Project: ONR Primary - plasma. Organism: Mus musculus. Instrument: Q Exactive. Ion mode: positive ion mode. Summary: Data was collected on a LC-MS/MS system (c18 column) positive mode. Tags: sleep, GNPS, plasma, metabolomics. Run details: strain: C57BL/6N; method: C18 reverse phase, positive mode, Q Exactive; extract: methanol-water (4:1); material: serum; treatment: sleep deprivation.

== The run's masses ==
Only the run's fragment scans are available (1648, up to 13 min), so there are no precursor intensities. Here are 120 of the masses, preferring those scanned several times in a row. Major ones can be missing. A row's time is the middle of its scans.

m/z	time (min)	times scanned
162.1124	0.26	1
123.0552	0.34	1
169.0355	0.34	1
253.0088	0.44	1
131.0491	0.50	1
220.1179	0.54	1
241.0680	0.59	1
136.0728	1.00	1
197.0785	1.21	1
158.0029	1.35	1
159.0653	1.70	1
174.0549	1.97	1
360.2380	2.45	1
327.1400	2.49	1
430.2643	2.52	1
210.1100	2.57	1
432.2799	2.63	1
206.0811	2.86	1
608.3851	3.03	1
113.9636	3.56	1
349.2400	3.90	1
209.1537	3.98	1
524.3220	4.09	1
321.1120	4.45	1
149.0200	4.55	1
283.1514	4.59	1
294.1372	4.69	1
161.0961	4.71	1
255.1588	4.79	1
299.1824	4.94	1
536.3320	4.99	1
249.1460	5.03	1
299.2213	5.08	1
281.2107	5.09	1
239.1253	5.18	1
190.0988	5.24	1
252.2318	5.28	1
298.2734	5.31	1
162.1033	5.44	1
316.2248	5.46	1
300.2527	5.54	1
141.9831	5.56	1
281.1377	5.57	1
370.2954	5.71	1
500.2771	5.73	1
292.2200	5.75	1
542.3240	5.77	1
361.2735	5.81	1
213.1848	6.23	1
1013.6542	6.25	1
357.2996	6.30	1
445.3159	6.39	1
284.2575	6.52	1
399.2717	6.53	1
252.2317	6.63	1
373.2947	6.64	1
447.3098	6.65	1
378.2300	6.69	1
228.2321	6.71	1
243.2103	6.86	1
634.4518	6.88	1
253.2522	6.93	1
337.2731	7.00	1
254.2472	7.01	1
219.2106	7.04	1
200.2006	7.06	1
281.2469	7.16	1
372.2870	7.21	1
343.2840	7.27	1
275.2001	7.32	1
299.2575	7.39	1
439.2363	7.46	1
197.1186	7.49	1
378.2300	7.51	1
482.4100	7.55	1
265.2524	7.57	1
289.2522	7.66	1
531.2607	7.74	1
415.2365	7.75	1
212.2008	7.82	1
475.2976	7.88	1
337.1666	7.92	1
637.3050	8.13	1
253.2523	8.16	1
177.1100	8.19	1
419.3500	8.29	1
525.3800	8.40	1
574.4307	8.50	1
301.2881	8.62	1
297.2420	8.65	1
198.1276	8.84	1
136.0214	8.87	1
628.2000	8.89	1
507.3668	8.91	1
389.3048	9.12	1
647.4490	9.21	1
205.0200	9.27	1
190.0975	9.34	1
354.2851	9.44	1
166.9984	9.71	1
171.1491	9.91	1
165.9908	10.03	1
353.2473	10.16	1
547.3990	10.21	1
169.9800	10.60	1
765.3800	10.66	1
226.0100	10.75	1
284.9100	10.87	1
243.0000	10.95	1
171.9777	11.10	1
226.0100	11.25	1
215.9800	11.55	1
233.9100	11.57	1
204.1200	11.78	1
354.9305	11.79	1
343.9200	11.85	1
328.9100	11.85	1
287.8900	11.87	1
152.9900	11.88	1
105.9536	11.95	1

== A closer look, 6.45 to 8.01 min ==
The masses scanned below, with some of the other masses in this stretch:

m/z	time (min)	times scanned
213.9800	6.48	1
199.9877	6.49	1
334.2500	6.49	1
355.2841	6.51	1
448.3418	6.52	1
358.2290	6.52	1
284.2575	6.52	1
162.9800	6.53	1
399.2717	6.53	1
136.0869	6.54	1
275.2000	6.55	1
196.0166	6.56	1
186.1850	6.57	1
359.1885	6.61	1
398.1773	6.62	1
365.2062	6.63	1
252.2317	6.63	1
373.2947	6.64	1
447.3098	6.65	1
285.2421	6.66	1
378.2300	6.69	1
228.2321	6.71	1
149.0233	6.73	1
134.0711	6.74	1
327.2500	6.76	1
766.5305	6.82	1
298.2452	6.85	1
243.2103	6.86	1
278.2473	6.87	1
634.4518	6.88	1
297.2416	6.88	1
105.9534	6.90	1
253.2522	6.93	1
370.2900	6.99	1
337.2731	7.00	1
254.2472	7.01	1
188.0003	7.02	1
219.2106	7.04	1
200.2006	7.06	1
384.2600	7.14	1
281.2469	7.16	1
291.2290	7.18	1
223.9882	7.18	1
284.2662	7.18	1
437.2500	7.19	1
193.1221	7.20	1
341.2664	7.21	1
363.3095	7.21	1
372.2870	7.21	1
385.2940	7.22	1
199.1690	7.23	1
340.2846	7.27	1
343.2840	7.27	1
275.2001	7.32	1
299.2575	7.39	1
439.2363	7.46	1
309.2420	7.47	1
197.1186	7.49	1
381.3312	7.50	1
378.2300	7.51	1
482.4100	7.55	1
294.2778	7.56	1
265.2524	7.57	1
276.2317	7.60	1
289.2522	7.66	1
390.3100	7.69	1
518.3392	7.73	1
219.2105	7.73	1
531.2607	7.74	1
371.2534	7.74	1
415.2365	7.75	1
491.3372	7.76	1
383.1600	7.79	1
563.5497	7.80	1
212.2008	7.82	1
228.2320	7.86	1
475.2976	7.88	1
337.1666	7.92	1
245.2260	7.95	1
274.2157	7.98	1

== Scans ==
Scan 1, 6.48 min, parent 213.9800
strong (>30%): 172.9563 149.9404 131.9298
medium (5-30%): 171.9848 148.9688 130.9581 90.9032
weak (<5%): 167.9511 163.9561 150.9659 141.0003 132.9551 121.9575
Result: Likely inorganic or metal-containing ion.

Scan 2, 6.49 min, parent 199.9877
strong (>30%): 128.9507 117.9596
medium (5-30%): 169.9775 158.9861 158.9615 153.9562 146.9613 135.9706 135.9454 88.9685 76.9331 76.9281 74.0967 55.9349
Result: Likely inorganic or metal-containing ion.

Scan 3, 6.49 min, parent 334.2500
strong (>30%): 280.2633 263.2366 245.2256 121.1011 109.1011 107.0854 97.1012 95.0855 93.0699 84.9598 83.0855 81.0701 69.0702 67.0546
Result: Low-mass fragments fit 121.1011 C9H13+, 109.1011 C8H13+, 107.0854 C8H11+, 97.1012 C7H13+, 95.0855 C7H11+, 93.0699 C7H9+, 83.0855 C6H11+, 81.0701 C6H9+, 69.0702 C5H9+, 67.0546 C5H7+. No confident formula. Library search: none. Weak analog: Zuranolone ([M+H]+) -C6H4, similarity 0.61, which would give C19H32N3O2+.

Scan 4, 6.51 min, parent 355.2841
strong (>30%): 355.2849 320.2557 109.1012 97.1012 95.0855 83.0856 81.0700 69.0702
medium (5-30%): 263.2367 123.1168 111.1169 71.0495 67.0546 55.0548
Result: Composition C21H39O4+; not identified further.
Peak assignments: 355.2849 C21H39O4+ (precursor) | 263.2367 C18H31O+ | 123.1168 C9H15+ | 111.1169 C8H15+ | 109.1012 C8H13+ | 97.1012 C7H13+ | 95.0855 C7H11+ | 83.0856 C6H11+ | 81.0700 C6H9+ | 71.0495 C4H7O+ | 69.0702 C5H9+ | 67.0546 C5H7+ | 55.0548 C4H7+

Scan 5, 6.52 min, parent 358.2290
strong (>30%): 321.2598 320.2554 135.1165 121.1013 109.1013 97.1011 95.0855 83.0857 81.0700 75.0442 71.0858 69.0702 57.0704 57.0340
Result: Low-mass fragments fit 135.1165 C10H15+, 121.1013 C9H13+, 109.1013 C8H13+, 97.1011 C7H13+, 95.0855 C7H11+, 83.0857 C6H11+, 81.0700 C6H9+, 75.0442 C3H7O2+, 71.0858 C5H11+, 69.0702 C5H9+, 57.0704 C4H9+, 57.0340 C3H5O+. No confident formula. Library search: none.

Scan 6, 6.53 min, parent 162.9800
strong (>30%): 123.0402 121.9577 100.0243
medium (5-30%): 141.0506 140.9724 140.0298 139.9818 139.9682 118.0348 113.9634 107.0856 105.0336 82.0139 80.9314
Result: No confident formula. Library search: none.

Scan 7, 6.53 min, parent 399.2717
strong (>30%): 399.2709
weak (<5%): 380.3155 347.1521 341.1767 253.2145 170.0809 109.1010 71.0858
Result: Losses from the precursor: C6H10O4 to 253.2145. Low-mass fragments fit 170.0809 C8H12NO3+, 109.1010 C8H13+, 71.0858 C5H11+. No confident formula. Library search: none.

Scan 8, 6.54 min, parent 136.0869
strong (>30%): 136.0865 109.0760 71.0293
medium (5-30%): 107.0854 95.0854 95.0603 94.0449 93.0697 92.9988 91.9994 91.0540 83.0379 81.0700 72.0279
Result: Composition C7H10N3+; not identified further.

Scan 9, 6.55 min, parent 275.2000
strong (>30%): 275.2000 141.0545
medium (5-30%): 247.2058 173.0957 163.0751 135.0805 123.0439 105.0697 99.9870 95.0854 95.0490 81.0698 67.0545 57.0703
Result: Tentative composition C18H27O2+.
Peak assignments: 275.2000 C18H27O2+ (precursor) | 247.2058 C17H27O+ | 173.0957 C12H13O+ | 163.0751 C10H11O2+ | 135.0805 C9H11O+ | 123.0439 C7H7O2+ | 105.0697 C8H9+ | 95.0854 C7H11+ | 95.0490 C6H7O+ | 81.0698 C6H9+ | 67.0545 C5H7+ | 57.0703 C4H9+

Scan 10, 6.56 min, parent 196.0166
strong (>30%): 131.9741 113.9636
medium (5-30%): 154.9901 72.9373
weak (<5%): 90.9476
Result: Likely inorganic or metal-containing ion.

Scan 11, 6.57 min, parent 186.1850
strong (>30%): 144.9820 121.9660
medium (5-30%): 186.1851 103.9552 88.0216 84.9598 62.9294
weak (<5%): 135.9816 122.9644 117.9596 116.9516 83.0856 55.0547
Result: Tentative composition C11H24NO+. This spectrum alone may not be enough to confirm it. Some main peaks are unassigned, so the spectrum may be mixed.

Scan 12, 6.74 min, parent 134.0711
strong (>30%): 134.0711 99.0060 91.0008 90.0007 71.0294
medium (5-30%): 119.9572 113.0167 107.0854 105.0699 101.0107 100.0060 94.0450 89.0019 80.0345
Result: Tentative composition C7H8N3+. This spectrum alone may not be enough to confirm it. Some main peaks are unassigned, so the spectrum may be mixed.

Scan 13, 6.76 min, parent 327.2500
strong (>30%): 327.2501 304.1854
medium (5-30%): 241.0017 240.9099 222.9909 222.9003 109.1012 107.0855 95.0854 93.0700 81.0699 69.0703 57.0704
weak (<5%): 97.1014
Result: Composition C17H36NaO4+; not identified further. This ion alone may not settle the call.

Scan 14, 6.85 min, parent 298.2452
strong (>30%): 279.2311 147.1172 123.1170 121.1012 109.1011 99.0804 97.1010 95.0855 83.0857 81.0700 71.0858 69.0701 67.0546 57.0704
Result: Composition C18H33O3+; not identified further. What was isolated is the M+1 isotope of that ion.

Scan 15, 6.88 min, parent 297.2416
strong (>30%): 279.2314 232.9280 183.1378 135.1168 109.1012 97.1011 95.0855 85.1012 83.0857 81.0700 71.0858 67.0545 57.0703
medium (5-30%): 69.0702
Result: Composition C18H33O3+; not identified further. A better scan would help confirm this.
Peak assignments: 279.2314 C18H31O2+ | 183.1378 C11H19O2+ | 135.1168 C10H15+ | 109.1012 C8H13+ | 97.1011 C7H13+ | 95.0855 C7H11+ | 85.1012 C6H13+ | 83.0857 C6H11+ | 81.0700 C6H9+ | 71.0858 C5H11+ | 69.0702 C5H9+ | 67.0545 C5H7+ | 57.0703 C4H9+

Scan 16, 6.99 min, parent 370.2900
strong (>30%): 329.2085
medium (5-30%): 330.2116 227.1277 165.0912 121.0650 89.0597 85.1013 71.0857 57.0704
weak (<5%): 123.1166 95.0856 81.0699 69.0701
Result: Low-mass fragments fit 121.0650 C8H9O+, 89.0597 C4H9O2+, 85.1013 C6H13+, 71.0857 C5H11+, 57.0704 C4H9+. Commonly read as 89.0597 (polyethylene glycol unit), though other structures fit. No confident formula. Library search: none.

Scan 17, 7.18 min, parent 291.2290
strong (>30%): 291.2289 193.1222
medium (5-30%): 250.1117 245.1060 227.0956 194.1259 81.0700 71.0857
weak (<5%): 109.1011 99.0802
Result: Composition C17H32NaO2+; not identified further. This ion alone may not settle the call. Some main peaks are unassigned, so the spectrum may be mixed.

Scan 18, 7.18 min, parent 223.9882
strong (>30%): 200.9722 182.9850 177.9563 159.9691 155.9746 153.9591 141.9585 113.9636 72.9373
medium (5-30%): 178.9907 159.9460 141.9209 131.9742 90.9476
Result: Likely inorganic or metal-containing ion.

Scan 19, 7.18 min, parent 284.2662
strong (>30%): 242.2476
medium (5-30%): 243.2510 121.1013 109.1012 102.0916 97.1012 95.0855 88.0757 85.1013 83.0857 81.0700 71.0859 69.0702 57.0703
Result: Tentative composition C18H35O2+. What was isolated is the M+1 isotope of that ion.

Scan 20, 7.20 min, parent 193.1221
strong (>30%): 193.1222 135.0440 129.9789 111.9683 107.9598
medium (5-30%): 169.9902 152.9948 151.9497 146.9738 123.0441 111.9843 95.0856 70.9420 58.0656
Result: Tentative composition C12H17O2+. This spectrum alone may not be enough to confirm it. Some main peaks are unassigned, so the spectrum may be mixed.

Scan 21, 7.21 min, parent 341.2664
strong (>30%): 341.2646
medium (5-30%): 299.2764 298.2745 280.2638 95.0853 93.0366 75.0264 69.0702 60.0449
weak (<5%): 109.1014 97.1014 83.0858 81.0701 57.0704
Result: Tentative composition C18H38NaO4+. This ion alone may not settle the call.

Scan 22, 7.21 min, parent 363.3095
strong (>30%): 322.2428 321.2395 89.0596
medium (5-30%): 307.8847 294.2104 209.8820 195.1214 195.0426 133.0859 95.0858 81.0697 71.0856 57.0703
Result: Tentatively 3,6,9,12-Tetraoxatetracosan-1-ol, CCCCCCCCCCCCOCCOCCOCCOCCO or a related isomer (C20H42O5, [M+H]+).

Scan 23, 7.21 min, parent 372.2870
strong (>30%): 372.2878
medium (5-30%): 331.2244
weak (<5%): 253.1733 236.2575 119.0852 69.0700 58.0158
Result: Composition C22H39NNaO2+; not identified further. This ion alone may not settle the call.

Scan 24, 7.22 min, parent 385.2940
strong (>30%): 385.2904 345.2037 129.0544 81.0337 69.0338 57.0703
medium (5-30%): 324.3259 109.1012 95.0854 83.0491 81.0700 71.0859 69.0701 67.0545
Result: Composition C22H41O5+; not identified further. A better scan would help confirm this.
Peak assignments: 385.2904 C22H41O5+ (precursor) | 129.0544 C6H9O3+ | 109.1012 C8H13+ | 95.0854 C7H11+ | 83.0491 C5H7O+ | 81.0700 C6H9+ | 81.0337 C5H5O+ | 71.0859 C5H11+ | 69.0701 C5H9+ | 69.0338 C4H5O+ | 67.0545 C5H7+ | 57.0703 C4H9+

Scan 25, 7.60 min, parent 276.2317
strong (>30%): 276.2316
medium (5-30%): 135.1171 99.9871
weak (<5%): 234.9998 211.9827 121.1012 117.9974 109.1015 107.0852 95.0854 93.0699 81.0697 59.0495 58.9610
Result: Tentative composition C18H30NO+.
Peak assignments: 276.2316 C18H30NO+ (precursor) | 135.1171 C10H15+ | 121.1012 C9H13+ | 109.1015 C8H13+ | 107.0852 C8H11+ | 95.0854 C7H11+ | 93.0699 C7H9+ | 81.0697 C6H9+ | 59.0495 C3H7O+

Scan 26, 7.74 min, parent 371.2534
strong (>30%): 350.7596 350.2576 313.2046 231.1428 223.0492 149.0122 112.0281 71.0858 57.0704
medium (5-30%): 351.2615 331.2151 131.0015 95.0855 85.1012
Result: Low-mass fragments fit 95.0855 C7H11+, 85.1012 C6H13+, 71.0858 C5H11+, 57.0704 C4H9+. No confident formula. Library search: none.

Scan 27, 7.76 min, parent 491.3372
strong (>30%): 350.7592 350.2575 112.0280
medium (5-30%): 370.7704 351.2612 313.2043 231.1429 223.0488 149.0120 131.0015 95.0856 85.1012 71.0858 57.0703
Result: Low-mass fragments fit 95.0856 C7H11+, 85.1012 C6H13+, 71.0858 C5H11+, 57.0703 C4H9+. No confident formula. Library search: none.

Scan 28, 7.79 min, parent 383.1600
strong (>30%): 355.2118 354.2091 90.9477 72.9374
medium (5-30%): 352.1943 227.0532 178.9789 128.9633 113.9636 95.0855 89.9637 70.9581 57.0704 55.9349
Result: Low-mass fragments fit 95.0855 C7H11+, 57.0704 C4H9+. No confident formula. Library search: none.

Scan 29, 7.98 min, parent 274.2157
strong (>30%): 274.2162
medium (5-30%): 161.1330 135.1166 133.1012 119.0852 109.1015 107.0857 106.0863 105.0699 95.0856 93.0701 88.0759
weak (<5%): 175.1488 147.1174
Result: Tentative composition C18H28NO+. A better scan would help confirm this.
Peak assignments: 274.2162 C18H28NO+ (precursor) | 175.1488 C13H19+ | 161.1330 C12H17+ | 147.1174 C11H15+ | 135.1166 C10H15+ | 133.1012 C10H13+ | 119.0852 C9H11+ | 109.1015 C8H13+ | 107.0857 C8H11+ | 105.0699 C8H9+ | 95.0856 C7H11+ | 93.0701 C7H9+ | 88.0759 C4H10NO+

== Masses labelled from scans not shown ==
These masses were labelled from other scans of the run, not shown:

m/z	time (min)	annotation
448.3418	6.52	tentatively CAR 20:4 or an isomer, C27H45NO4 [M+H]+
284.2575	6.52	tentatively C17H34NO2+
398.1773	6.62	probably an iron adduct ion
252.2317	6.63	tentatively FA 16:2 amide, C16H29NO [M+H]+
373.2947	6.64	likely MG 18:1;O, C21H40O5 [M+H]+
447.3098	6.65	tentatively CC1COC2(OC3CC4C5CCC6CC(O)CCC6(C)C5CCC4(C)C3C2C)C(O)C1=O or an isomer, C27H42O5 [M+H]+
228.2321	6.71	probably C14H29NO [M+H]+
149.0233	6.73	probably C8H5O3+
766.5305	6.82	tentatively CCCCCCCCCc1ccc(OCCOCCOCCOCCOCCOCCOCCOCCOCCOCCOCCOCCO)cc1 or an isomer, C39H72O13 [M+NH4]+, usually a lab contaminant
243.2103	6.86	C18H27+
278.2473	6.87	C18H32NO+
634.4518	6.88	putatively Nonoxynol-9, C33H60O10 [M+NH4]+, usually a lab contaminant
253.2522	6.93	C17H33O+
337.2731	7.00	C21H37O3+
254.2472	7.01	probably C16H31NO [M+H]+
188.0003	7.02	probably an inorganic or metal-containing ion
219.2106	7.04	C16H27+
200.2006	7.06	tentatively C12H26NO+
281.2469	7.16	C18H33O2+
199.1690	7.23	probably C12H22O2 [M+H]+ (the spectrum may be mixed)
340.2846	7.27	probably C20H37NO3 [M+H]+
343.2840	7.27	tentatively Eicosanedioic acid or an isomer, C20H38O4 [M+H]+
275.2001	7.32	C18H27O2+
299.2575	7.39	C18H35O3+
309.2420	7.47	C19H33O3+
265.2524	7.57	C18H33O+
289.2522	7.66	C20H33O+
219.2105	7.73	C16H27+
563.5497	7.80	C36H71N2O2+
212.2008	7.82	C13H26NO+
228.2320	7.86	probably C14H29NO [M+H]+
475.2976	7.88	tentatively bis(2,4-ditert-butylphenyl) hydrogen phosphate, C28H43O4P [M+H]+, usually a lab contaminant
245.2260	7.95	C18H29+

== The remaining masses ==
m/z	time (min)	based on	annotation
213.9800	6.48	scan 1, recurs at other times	probably an inorganic or metal-containing ion (perhaps background, or a peak's tail)
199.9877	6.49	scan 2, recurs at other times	probably an inorganic or metal-containing ion (perhaps background, or a peak's tail)
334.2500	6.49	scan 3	unassigned
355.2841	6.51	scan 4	C21H39O4+
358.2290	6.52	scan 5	unassigned
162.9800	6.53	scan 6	unassigned
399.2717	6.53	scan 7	unassigned
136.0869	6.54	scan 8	probably C7H10N3+
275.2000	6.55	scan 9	tentatively C18H27O2+
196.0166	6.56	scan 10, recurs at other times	probably an inorganic or metal-containing ion (perhaps background, or a peak's tail)
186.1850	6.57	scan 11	tentatively C11H24NO+ (the spectrum may be mixed)
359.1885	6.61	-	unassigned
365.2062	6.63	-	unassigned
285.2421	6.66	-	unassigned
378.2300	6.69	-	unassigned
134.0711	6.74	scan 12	tentatively C7H8N3+ (the spectrum may be mixed)
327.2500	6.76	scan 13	probably C17H36NaO4+
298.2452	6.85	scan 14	perhaps an isotope peak of C18H33O3+
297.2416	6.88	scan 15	probably C18H33O3+, in a PEG-type series, so probably a contaminant
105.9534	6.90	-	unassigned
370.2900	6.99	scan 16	unassigned
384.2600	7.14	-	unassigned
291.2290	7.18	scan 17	probably C17H32NaO2+ (the spectrum may be mixed)
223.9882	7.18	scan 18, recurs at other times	probably an inorganic or metal-containing ion (perhaps background, or a peak's tail)
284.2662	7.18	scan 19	perhaps an isotope peak of C18H35O2+
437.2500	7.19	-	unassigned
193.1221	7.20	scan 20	tentatively C12H17O2+ (the spectrum may be mixed)
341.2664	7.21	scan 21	tentatively C18H38NaO4+, in a PEG-type series, so probably a contaminant
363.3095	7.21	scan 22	tentatively 3,6,9,12-Tetraoxatetracosan-1-ol or an isomer, C20H42O5 [M+H]+, usually a lab contaminant
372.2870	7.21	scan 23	probably C22H39NNaO2+
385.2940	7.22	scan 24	probably C22H41O5+, in a PEG-type series, so probably a contaminant
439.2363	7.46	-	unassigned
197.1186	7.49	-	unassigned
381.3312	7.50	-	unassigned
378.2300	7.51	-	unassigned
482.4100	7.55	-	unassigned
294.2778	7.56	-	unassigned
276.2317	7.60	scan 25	tentatively C18H30NO+
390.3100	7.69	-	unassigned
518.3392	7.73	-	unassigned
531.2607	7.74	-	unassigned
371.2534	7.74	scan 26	unassigned
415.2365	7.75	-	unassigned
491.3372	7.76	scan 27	unassigned
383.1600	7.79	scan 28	unassigned
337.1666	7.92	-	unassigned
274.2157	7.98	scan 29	tentatively C18H28NO+